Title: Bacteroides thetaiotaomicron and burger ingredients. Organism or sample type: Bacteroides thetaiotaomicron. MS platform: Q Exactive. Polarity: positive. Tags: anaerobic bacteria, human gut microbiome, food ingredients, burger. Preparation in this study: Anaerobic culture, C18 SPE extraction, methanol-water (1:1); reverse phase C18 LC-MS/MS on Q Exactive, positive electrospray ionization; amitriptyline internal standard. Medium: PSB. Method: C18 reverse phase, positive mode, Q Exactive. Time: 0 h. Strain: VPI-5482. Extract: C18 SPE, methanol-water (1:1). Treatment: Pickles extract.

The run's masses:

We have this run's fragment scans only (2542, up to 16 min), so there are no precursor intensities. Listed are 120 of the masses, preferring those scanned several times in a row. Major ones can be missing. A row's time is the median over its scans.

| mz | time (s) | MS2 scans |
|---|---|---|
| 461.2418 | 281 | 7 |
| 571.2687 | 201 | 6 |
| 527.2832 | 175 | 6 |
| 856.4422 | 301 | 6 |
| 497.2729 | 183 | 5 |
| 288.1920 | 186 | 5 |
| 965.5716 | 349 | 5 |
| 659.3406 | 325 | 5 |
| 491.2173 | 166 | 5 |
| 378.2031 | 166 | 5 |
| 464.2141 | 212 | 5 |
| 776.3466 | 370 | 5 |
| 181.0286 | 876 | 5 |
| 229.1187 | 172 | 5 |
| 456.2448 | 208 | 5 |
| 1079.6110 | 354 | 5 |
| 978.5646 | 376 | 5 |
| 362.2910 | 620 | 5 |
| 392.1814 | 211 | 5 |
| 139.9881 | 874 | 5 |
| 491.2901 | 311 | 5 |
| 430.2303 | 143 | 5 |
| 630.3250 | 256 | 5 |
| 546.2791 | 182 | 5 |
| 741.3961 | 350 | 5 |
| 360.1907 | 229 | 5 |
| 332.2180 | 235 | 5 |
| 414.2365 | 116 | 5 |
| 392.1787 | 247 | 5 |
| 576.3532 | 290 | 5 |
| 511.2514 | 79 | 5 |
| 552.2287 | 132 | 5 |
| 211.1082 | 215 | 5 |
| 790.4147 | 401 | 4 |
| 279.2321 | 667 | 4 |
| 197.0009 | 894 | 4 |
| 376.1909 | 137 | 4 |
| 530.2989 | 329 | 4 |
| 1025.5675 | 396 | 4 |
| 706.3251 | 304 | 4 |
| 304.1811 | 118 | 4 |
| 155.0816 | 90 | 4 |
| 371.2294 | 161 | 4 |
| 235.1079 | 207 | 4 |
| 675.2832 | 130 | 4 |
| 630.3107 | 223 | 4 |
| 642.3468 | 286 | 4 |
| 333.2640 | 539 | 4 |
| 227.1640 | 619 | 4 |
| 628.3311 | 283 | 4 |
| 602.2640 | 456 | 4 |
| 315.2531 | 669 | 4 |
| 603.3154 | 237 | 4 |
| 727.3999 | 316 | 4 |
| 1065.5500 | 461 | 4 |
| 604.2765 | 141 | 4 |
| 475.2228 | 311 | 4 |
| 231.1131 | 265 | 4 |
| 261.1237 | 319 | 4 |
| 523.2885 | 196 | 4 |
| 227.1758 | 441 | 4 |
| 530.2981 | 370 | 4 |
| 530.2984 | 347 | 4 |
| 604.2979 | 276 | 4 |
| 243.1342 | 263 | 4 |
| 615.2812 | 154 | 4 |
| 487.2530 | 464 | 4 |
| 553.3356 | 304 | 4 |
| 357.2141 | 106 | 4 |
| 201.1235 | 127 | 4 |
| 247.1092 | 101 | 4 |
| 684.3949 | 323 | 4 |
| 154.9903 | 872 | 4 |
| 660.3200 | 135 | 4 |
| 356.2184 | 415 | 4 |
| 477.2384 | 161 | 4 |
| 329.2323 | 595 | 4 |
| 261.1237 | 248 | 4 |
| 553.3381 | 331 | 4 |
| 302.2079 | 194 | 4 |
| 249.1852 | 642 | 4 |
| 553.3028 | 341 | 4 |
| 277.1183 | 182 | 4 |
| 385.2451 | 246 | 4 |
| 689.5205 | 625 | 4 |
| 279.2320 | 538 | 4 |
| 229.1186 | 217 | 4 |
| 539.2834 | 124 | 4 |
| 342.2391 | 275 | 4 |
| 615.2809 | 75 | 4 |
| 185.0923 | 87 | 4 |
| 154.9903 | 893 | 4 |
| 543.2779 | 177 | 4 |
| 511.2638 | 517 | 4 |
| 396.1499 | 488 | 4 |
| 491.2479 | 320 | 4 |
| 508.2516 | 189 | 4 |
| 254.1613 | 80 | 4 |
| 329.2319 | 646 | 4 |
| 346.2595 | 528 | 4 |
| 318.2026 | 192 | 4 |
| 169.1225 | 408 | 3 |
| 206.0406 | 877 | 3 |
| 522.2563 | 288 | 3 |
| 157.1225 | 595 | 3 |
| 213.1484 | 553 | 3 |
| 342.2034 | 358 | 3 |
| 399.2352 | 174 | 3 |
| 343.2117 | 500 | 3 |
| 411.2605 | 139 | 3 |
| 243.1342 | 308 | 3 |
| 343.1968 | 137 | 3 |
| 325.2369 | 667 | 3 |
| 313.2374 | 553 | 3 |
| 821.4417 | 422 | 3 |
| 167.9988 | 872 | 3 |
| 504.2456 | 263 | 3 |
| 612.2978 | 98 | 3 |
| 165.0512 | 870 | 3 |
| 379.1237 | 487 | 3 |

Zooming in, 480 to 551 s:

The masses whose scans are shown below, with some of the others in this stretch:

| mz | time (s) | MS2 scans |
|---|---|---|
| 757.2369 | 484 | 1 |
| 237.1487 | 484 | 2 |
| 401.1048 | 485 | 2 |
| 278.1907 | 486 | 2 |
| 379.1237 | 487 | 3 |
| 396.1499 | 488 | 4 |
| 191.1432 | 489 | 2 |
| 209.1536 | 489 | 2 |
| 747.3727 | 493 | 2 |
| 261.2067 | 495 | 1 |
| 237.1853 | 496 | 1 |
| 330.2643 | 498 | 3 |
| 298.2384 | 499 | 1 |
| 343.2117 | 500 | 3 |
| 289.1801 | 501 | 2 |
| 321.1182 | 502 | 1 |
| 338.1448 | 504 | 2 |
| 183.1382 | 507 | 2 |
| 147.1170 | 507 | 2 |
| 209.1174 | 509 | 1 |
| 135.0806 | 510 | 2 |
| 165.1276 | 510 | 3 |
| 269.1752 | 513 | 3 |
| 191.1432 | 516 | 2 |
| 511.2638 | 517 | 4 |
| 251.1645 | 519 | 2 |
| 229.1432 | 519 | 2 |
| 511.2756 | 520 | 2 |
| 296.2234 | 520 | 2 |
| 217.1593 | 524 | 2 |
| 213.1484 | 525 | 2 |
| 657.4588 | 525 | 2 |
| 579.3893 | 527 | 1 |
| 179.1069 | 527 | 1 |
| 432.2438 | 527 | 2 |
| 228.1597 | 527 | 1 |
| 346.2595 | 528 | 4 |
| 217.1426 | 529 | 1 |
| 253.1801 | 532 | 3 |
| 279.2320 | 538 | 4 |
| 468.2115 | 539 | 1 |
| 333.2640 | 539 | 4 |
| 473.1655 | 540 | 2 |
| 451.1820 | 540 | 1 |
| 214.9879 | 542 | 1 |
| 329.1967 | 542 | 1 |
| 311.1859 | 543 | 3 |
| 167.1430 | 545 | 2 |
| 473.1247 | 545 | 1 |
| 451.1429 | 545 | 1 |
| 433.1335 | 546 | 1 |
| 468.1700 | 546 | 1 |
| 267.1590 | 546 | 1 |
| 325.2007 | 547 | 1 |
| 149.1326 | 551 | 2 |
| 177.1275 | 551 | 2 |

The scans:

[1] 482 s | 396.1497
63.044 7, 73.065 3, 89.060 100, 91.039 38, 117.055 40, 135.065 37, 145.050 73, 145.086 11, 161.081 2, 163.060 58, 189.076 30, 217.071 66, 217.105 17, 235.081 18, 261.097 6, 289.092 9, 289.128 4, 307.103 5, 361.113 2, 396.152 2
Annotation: Tentatively CC(O)C(=O)OC(C)C(=O)OC(C)C(=O)OC(C)C(=O)OC(C)C(=O)O (C15H22O11, [M+NH4]+).
Peaks:
m/z 63.044 C2H7O2+
m/z 89.060 C4H9O2+
m/z 91.039 C3H7O3+
m/z 117.055 C5H9O3+
m/z 135.065 C5H11O4+
m/z 145.050 C6H9O4+
m/z 145.086 C7H13O3+
m/z 163.060 C6H11O5+
m/z 189.076 C8H13O5+
m/z 217.071 C9H13O6+ (C6H13NO5 lost)
m/z 235.081 C9H15O7+ (C6H11NO4 lost)
m/z 261.097 C11H17O7+ (C4H9NO4 lost)
m/z 289.092 C12H17O8+ (C3H9NO3 lost)
m/z 307.103 C12H19O9+ (C3H7NO2 lost)
m/z 396.152 C15H26NO11+ (precursor)
Chance of each structure for C15H22O11 [M+NH4]+:
CC(O)C(=O)OC(C)C(=O)OC(C)C(=O)OC(C)C(=O)OC(C)C(=O)O, p=0.64
none of these, p=0.36

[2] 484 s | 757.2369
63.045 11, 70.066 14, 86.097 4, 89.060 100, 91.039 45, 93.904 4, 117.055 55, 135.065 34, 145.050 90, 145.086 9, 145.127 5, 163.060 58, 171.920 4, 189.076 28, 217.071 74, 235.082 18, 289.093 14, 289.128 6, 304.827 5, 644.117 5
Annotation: Elutes with scan 1, and the two masses fit one molecule, C15H22O11, as [M+NH4]+ there and [2M+H]+ here. From this scan alone: By mass alone: 145.086 C7H13O3+, 145.050 C6H9O4+, 117.055 C5H9O3+, 91.039 C3H7O3+, 89.060 C4H9O2+, 70.066 C4H8N+, 63.045 C2H7O2+. No formula scored well. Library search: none.

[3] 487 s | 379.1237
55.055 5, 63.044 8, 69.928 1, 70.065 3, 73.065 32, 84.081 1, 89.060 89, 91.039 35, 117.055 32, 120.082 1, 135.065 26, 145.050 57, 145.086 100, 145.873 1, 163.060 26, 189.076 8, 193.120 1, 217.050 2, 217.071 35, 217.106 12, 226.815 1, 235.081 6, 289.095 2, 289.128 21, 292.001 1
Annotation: Elutes with scan 1, and the two masses fit one molecule, C15H22O11, as [M+NH4]+ there and [M+H]+ here. The ion is then C15H23O11+.
Peaks:
m/z 55.055 C4H7+
m/z 63.044 C2H7O2+
m/z 73.065 C4H9O+
m/z 89.060 C4H9O2+
m/z 91.039 C3H7O3+
m/z 117.055 C5H9O3+
m/z 135.065 C5H11O4+
m/z 145.050 C6H9O4+
m/z 145.086 C7H13O3+
m/z 163.060 C6H11O5+
m/z 189.076 C8H13O5+ (C7H10O6 lost)
m/z 217.071 C9H13O6+ (C6H10O5 lost)
m/z 235.081 C9H15O7+ (C6H8O4 lost)
m/z 289.128 C13H21O7+ (C2H2O4 lost)

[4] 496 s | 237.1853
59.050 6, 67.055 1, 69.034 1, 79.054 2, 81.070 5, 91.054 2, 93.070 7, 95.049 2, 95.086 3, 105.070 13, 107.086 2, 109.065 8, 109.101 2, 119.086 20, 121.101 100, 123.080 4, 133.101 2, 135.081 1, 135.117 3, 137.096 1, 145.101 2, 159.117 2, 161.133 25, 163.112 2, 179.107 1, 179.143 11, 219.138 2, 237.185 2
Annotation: Ion formula C15H25O2+; adduct and structure open.
Peaks:
m/z 59.050 C3H7O+ (C12H18O lost)
m/z 81.070 C6H9+ (C9H16O2 lost)
m/z 93.070 C7H9+ (C8H16O2 lost)
m/z 105.070 C8H9+ (C7H16O2 lost)
m/z 109.065 C7H9O+ (C8H16O lost)
m/z 119.086 C9H11+ (C6H14O2 lost)
m/z 121.101 C9H13+ (C6H12O2 lost)
m/z 123.080 C8H11O+ (C7H14O lost)
m/z 161.133 C12H17+ (C3H8O2 lost)
m/z 179.143 C12H19O+ (C3H6O lost)
m/z 237.185 C15H25O2+ (precursor)

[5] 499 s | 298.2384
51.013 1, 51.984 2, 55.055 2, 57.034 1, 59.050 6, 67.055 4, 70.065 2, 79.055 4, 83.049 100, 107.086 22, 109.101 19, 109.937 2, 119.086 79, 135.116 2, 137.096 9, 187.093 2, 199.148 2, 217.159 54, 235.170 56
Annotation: Ion formula C17H32NO3+; adduct and structure open.
Peaks:
m/z 59.050 C3H7O+
m/z 79.055 C6H7+
m/z 83.049 C5H7O+
m/z 107.086 C8H11+ (C9H21NO3 lost)
m/z 109.101 C8H13+ (C9H19NO3 lost)
m/z 119.086 C9H11+
m/z 137.096 C9H13O+ (C8H19NO2 lost)
m/z 217.159 C15H21O+
m/z 235.170 C15H23O2+

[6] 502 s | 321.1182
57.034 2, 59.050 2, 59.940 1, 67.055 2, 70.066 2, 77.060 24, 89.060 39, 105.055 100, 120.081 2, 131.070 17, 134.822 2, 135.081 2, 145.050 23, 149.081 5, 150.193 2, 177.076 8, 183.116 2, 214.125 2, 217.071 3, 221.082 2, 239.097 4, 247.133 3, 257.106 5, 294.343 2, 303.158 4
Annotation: Best ion formula, uncertain: C13H21O9+.
Peaks:
m/z 77.060 C3H9O2+
m/z 89.060 C4H9O2+
m/z 105.055 C4H9O3+
m/z 131.070 C6H11O3+ (C7H10O6 lost)
m/z 145.050 C6H9O4+ (C7H12O5 lost)
m/z 149.081 C6H13O4+ (C7H8O5 lost)
m/z 177.076 C7H13O5+ (C6H8O4 lost)
Chance of each structure for C13H20O9 [M+H]+:
COC(=O)C(C)OC(=O)C(C)OC(=O)C(C)OC(=O)C(C)O (in silico), p=0.13
none of these, p=0.87

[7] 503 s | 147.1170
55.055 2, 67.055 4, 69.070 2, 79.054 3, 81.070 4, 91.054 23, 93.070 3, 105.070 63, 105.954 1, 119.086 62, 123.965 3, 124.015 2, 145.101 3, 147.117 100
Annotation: Ion formula C11H15+; adduct and structure open.
Peaks:
m/z 67.055 C5H7+ (C6H8 lost)
m/z 79.054 C6H7+ (C5H8 lost)
m/z 81.070 C6H9+ (C5H6 lost)
m/z 91.054 C7H7+ (C4H8 lost)
m/z 93.070 C7H9+ (C4H6 lost)
m/z 105.070 C8H9+ (C3H6 lost)
m/z 119.086 C9H11+ (C2H4 lost)
m/z 147.117 C11H15+ (precursor)

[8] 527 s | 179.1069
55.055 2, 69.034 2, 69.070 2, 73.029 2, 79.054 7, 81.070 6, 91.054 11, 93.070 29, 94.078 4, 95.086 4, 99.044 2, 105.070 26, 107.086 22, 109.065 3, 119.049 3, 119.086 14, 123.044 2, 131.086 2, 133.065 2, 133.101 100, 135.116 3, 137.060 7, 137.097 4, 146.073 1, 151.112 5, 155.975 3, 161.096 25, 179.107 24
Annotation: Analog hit: Dihydrojasmonic Acid | CCCCCC1C(=O)CCC1CC(=O)O | [M+H-2H2O]+ | delta +1.9793 | +O -CH2. That gives C11H15O2+. Treat the relationship as a lead only.
Peaks:
m/z 55.055 C4H7+ (C7H8O2 lost)
m/z 69.034 C4H5O+ (C7H10O lost)
m/z 69.070 C5H9+ (C6H6O2 lost)
m/z 73.029 C3H5O2+ (C8H10 lost)
m/z 79.054 C6H7+ (C5H8O2 lost)
m/z 81.070 C6H9+ (C5H6O2 lost)
m/z 91.054 C7H7+ (C4H8O2 lost)
m/z 93.070 C7H9+ (C4H6O2 lost)
m/z 95.086 C7H11+ (C4H4O2 lost)
m/z 99.044 C5H7O2+ (C6H8 lost)
m/z 105.070 C8H9+ (C3H6O2 lost)
m/z 107.086 C8H11+ (C3H4O2 lost)
m/z 109.065 C7H9O+ (C4H6O lost)
m/z 119.049 C8H7O+ (C3H8O lost)
m/z 119.086 C9H11+ (C2H4O2 lost)
m/z 123.044 C7H7O2+ (C4H8 lost)
m/z 131.086 C10H11+ (CH4O2 lost)
m/z 133.065 C9H9O+ (C2H6O lost)
m/z 133.101 C10H13+ (CH2O2 lost)
m/z 135.116 C10H15+ (CO2 lost)
m/z 137.060 C8H9O2+ (C3H6 lost)
m/z 137.097 C9H13O+ (C2H2O lost)
m/z 151.112 C10H15O+ (CO lost)
m/z 161.096 C11H13O+ (H2O lost)
m/z 179.107 C11H15O2+ (precursor)

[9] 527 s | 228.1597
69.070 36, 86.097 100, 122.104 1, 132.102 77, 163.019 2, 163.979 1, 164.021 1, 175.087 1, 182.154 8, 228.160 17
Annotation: Ion formula C12H22NO3+; adduct and structure open.
Peaks:
m/z 69.070 C5H9+ (C7H13NO3 lost)
m/z 86.097 C5H12N+ (C7H10O3 lost)
m/z 132.102 C6H14NO2+ (C6H8O lost)
m/z 182.154 C11H20NO+ (CH2O2 lost)
m/z 228.160 C12H22NO3+ (precursor)

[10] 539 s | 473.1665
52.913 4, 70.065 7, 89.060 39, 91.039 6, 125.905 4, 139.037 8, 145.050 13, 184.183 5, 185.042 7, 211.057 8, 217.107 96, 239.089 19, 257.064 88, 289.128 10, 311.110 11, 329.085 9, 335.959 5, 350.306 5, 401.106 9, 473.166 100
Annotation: By mass alone: 145.050 C6H9O4+, 91.039 C3H7O3+, 89.060 C4H9O2+, 70.065 C4H8N+. No formula scored well. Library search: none.

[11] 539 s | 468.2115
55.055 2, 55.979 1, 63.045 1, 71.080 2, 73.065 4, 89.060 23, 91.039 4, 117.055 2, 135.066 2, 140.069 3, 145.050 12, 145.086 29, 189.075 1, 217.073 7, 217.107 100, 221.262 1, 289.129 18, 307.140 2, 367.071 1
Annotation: By mass alone: 145.086 C7H13O3+, 145.050 C6H9O4+, 89.060 C4H9O2+. No formula scored well. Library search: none.

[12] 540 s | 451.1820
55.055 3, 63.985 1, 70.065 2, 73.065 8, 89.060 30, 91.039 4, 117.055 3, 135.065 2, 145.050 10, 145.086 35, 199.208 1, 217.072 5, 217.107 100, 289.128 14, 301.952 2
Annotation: Mass differences fit C6H10O5 to 289.128. Candidate ion formulas, none certain: C19H31O12+ 0.86; C20H27N4O8+ 0.10. Assuming C19H31O12+: assigned ions: 289.128 C13H21O7+, 217.107 C10H17O5+, 145.086 C7H13O3+, 145.050 C6H9O4+, 91.039 C3H7O3+, 89.060 C4H9O2+, 73.065 C4H9O+. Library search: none.

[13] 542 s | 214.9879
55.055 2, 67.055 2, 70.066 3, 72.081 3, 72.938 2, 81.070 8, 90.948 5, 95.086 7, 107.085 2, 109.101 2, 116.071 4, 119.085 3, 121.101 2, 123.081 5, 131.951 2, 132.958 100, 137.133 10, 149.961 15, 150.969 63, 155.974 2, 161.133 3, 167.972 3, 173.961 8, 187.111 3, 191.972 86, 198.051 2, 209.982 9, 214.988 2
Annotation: Reads as inorganic or metal-containing ion.

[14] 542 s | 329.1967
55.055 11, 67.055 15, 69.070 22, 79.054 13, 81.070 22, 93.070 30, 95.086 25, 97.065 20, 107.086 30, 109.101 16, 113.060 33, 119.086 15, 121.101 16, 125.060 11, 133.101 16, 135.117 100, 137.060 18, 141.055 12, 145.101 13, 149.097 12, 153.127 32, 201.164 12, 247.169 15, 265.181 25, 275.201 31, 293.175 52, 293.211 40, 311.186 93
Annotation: Ion formula C17H29O6+; adduct and structure open.
Peaks:
m/z 55.055 C4H7+
m/z 67.055 C5H7+
m/z 69.070 C5H9+
m/z 79.054 C6H7+
m/z 81.070 C6H9+
m/z 93.070 C7H9+
m/z 95.086 C7H11+
m/z 97.065 C6H9O+
m/z 107.086 C8H11+
m/z 109.101 C8H13+
m/z 113.060 C6H9O2+
m/z 119.086 C9H11+
m/z 121.101 C9H13+
m/z 125.060 C7H9O2+
m/z 133.101 C10H13+ (C7H16O6 lost)
m/z 135.117 C10H15+ (C7H14O6 lost)
m/z 137.060 C8H9O2+ (C9H20O4 lost)
m/z 141.055 C7H9O3+ (C10H20O3 lost)
m/z 145.101 C11H13+
m/z 149.097 C10H13O+ (C7H16O5 lost)
m/z 153.127 C10H17O+ (C7H12O5 lost)
m/z 201.164 C15H21+
m/z 247.169 C16H23O2+
m/z 293.175 C17H25O4+ (2 H2O lost)
m/z 311.186 C17H27O5+ (H2O lost)

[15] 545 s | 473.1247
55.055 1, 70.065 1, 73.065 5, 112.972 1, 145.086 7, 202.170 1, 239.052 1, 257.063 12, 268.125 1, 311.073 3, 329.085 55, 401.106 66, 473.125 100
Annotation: By mass alone: 145.086 C7H13O3+, 73.065 C4H9O+. Candidate ion formulas, none certain: C22H26NaO8S+ 0.38; C16H29N2O10S2+ 0.14. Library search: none.

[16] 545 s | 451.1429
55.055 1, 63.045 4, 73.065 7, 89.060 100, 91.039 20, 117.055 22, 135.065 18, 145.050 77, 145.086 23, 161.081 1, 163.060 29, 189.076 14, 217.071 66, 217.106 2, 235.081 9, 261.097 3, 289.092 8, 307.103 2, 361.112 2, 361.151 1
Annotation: Best ion formula, uncertain: C18H27O13+. Another ion of the same compound would help confirm this.
Peaks:
m/z 73.065 C4H9O+
m/z 89.060 C4H9O2+
m/z 91.039 C3H7O3+
m/z 117.055 C5H9O3+
m/z 135.065 C5H11O4+
m/z 145.050 C6H9O4+
m/z 145.086 C7H13O3+
m/z 163.060 C6H11O5+
m/z 189.076 C8H13O5+
m/z 217.071 C9H13O6+
m/z 235.081 C9H15O7+
m/z 289.092 C12H17O8+ (C6H10O5 lost)

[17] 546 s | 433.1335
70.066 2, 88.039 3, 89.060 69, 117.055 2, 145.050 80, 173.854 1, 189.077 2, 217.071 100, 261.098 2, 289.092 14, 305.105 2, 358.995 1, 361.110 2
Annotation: Ion formula C18H25O12+; adduct and structure open.
Peaks:
m/z 89.060 C4H9O2+
m/z 145.050 C6H9O4+
m/z 217.071 C9H13O6+
m/z 289.092 C12H17O8+ (C6H8O4 lost)

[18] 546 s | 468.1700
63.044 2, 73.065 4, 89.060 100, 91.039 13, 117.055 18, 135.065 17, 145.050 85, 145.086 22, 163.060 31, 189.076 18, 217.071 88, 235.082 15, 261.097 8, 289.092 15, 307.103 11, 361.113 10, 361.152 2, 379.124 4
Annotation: By mass alone: 163.060 C6H11O5+, 145.086 C7H13O3+, 145.050 C6H9O4+, 135.065 C5H11O4+, 117.055 C5H9O3+, 91.039 C3H7O3+, 89.060 C4H9O2+. Candidate ion formulas, none certain: C18H30NO13+ 0.43. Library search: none.

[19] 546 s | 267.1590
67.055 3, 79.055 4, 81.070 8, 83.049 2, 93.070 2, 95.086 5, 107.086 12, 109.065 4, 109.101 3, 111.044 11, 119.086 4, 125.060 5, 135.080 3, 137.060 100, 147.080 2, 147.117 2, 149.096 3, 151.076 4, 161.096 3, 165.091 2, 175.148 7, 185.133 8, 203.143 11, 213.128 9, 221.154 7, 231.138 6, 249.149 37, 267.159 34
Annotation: Ion formula C15H23O4+; adduct and structure open.
Peaks:
m/z 79.055 C6H7+ (C9H16O4 lost)
m/z 81.070 C6H9+ (C9H14O4 lost)
m/z 95.086 C7H11+ (C8H12O4 lost)
m/z 107.086 C8H11+ (C7H12O4 lost)
m/z 111.044 C6H7O2+ (C9H16O2 lost)
m/z 119.086 C9H11+ (C6H12O4 lost)
m/z 125.060 C7H9O2+ (C8H14O2 lost)
m/z 137.060 C8H9O2+ (C7H14O2 lost)
m/z 175.148 C13H19+ (C2H4O4 lost)
m/z 185.133 C14H17+
m/z 203.143 C14H19O+ (CH2O2 + H2O lost)
m/z 213.128 C15H17O+ (3 H2O lost)
m/z 221.154 C14H21O2+ (CH2O2 lost)
m/z 231.138 C15H19O2+ (2 H2O lost)
m/z 249.149 C15H21O3+ (H2O lost)
m/z 267.159 C15H23O4+ (precursor)

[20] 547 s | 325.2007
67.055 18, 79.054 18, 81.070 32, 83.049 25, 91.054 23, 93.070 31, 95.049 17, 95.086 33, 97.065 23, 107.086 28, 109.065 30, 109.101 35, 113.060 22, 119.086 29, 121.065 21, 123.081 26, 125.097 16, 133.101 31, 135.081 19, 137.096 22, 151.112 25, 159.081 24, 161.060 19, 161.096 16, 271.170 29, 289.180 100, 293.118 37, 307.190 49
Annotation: Ion formula C18H29O5+; adduct and structure open.
Peaks:
m/z 67.055 C5H7+
m/z 79.054 C6H7+
m/z 81.070 C6H9+
m/z 83.049 C5H7O+
m/z 91.054 C7H7+
m/z 93.070 C7H9+
m/z 95.049 C6H7O+
m/z 95.086 C7H11+
m/z 97.065 C6H9O+
m/z 107.086 C8H11+
m/z 109.065 C7H9O+
m/z 109.101 C8H13+
m/z 113.060 C6H9O2+
m/z 119.086 C9H11+
m/z 121.065 C8H9O+
m/z 123.081 C8H11O+
m/z 125.097 C8H13O+
m/z 133.101 C10H13+ (C8H16O5 lost)
m/z 135.081 C9H11O+ (C9H18O4 lost)
m/z 137.096 C9H13O+ (C9H16O4 lost)
m/z 151.112 C10H15O+ (C8H14O4 lost)
m/z 159.081 C11H11O+
m/z 161.060 C10H9O2+
m/z 161.096 C11H13O+ (C7H16O4 lost)
m/z 271.170 C18H23O2+ (3 H2O lost)
m/z 289.180 C18H25O3+ (2 H2O lost)
m/z 307.190 C18H27O4+ (H2O lost)

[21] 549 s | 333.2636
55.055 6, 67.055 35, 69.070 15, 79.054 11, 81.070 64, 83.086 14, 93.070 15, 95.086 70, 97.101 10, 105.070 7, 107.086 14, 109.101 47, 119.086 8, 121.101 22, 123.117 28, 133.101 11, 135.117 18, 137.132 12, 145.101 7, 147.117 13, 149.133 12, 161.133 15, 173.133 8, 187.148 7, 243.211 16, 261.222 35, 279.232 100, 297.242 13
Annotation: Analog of 13,14-dihydro Prostaglandin F1-alpha (CCCCCC(O)CCC1C(O)CC(O)C1CCCCCCC(=O)O); mass difference -26.0157, -C2H2. Ion C18H37O5+, neutral C18H36O5. Probably C2H2 fewer; the site is not known. The link is tentative.
Peaks:
m/z 55.055 C4H7+
m/z 67.055 C5H7+
m/z 69.070 C5H9+
m/z 79.054 C6H7+
m/z 81.070 C6H9+
m/z 83.086 C6H11+
m/z 93.070 C7H9+
m/z 95.086 C7H11+
m/z 97.101 C7H13+
m/z 105.070 C8H9+
m/z 107.086 C8H11+
m/z 109.101 C8H13+
m/z 119.086 C9H11+
m/z 121.101 C9H13+
m/z 123.117 C9H15+
m/z 133.101 C10H13+
m/z 135.117 C10H15+
m/z 137.132 C10H17+
m/z 145.101 C11H13+
m/z 147.117 C11H15+
m/z 149.133 C11H17+
m/z 161.133 C12H17+
m/z 173.133 C13H17+
m/z 243.211 C18H27+
m/z 261.222 C18H29O+
m/z 279.232 C18H31O2+ (3 H2O lost)
m/z 297.242 C18H33O3+ (2 H2O lost)

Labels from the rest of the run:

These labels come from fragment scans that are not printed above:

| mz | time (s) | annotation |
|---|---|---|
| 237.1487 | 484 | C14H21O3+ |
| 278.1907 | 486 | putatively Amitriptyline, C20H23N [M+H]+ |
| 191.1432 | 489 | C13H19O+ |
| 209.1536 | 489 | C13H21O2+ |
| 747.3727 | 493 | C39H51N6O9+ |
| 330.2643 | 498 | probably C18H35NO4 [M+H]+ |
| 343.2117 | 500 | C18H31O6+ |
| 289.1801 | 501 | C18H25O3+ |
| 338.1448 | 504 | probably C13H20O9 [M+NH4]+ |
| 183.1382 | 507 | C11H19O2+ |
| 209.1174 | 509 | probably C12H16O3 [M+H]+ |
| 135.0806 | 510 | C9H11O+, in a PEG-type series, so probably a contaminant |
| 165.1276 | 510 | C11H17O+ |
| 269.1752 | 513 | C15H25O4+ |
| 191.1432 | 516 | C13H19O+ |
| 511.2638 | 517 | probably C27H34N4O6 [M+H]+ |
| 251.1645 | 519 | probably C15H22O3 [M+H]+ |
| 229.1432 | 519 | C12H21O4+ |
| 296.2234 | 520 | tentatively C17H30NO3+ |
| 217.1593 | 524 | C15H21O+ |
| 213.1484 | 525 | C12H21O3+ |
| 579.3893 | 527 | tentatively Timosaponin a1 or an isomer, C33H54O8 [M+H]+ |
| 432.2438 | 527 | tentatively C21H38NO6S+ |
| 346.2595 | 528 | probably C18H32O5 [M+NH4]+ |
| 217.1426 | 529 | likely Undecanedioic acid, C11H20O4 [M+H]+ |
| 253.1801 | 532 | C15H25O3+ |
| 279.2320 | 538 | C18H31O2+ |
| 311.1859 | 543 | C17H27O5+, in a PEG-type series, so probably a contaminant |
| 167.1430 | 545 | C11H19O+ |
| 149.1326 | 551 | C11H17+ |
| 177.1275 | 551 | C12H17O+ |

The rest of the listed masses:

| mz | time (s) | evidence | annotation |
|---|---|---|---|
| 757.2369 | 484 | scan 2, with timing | probably [2M+H]+ of the molecule that gives 396.1499 (C15H22O11), usually a lab contaminant |
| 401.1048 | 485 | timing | probably [M+Na]+ of the molecule that gives 396.1499 (C15H22O11), usually a lab contaminant |
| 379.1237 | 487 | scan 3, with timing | probably [M+H]+ of the molecule that gives 396.1499 (C15H22O11), usually a lab contaminant |
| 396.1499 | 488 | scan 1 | tentatively CC(O)C(=O)OC(C)C(=O)OC(C)C(=O)OC(C)C(=O)OC(C)C(=O)O, C15H22O11 [M+NH4]+, usually a lab contaminant |
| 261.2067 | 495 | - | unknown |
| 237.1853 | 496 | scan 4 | C15H25O2+ |
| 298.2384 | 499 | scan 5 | C17H32NO3+ |
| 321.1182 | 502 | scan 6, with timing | probably [M+H]+ of the molecule that gives 338.1448 (C13H20O9) |
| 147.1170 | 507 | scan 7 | C11H15+ |
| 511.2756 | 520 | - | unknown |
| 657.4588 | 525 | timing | probably [2M+H]+ of the molecule that gives 346.2595 (C18H32O5) |
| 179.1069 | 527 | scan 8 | C11H15O2+, in a PEG-type series, so probably a contaminant |
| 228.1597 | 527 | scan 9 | C12H22NO3+ |
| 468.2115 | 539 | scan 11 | unknown |
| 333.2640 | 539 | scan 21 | C18H37O5+ |
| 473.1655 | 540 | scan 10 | unknown |
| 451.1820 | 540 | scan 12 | unknown |
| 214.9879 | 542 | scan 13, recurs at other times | probably an inorganic or metal-containing ion (perhaps background, or a peak's tail) |
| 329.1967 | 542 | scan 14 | C17H29O6+ |
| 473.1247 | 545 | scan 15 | unknown |
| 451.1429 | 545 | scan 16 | tentatively C18H27O13+ |
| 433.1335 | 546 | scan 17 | C18H25O12+ |
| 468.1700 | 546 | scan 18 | unknown |
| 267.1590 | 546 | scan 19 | C15H23O4+, in a PEG-type series, so probably a contaminant |
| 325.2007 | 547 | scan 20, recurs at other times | C18H29O5+ (perhaps background, or a peak's tail) |

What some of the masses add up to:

- At 488 s, 4 masses probably come from one molecule, tentatively CC(O)C(=O)OC(C)C(=O)OC(C)C(=O)OC(C)C(=O)OC(C)C(=O)O (C15H22O11), usually a lab contaminant: 396.1499 [M+NH4]+, 379.1237 [M+H]+, 401.1048 [M+Na]+ and 757.2369 [2M+H]+.
- At 504 s, 2 masses probably come from one molecule, C13H20O9: 338.1448 [M+NH4]+ and 321.1182 [M+H]+.
- At 528 s, 2 masses probably come from one molecule, C18H32O5: 346.2595 [M+NH4]+ and 657.4588 [2M+H]+.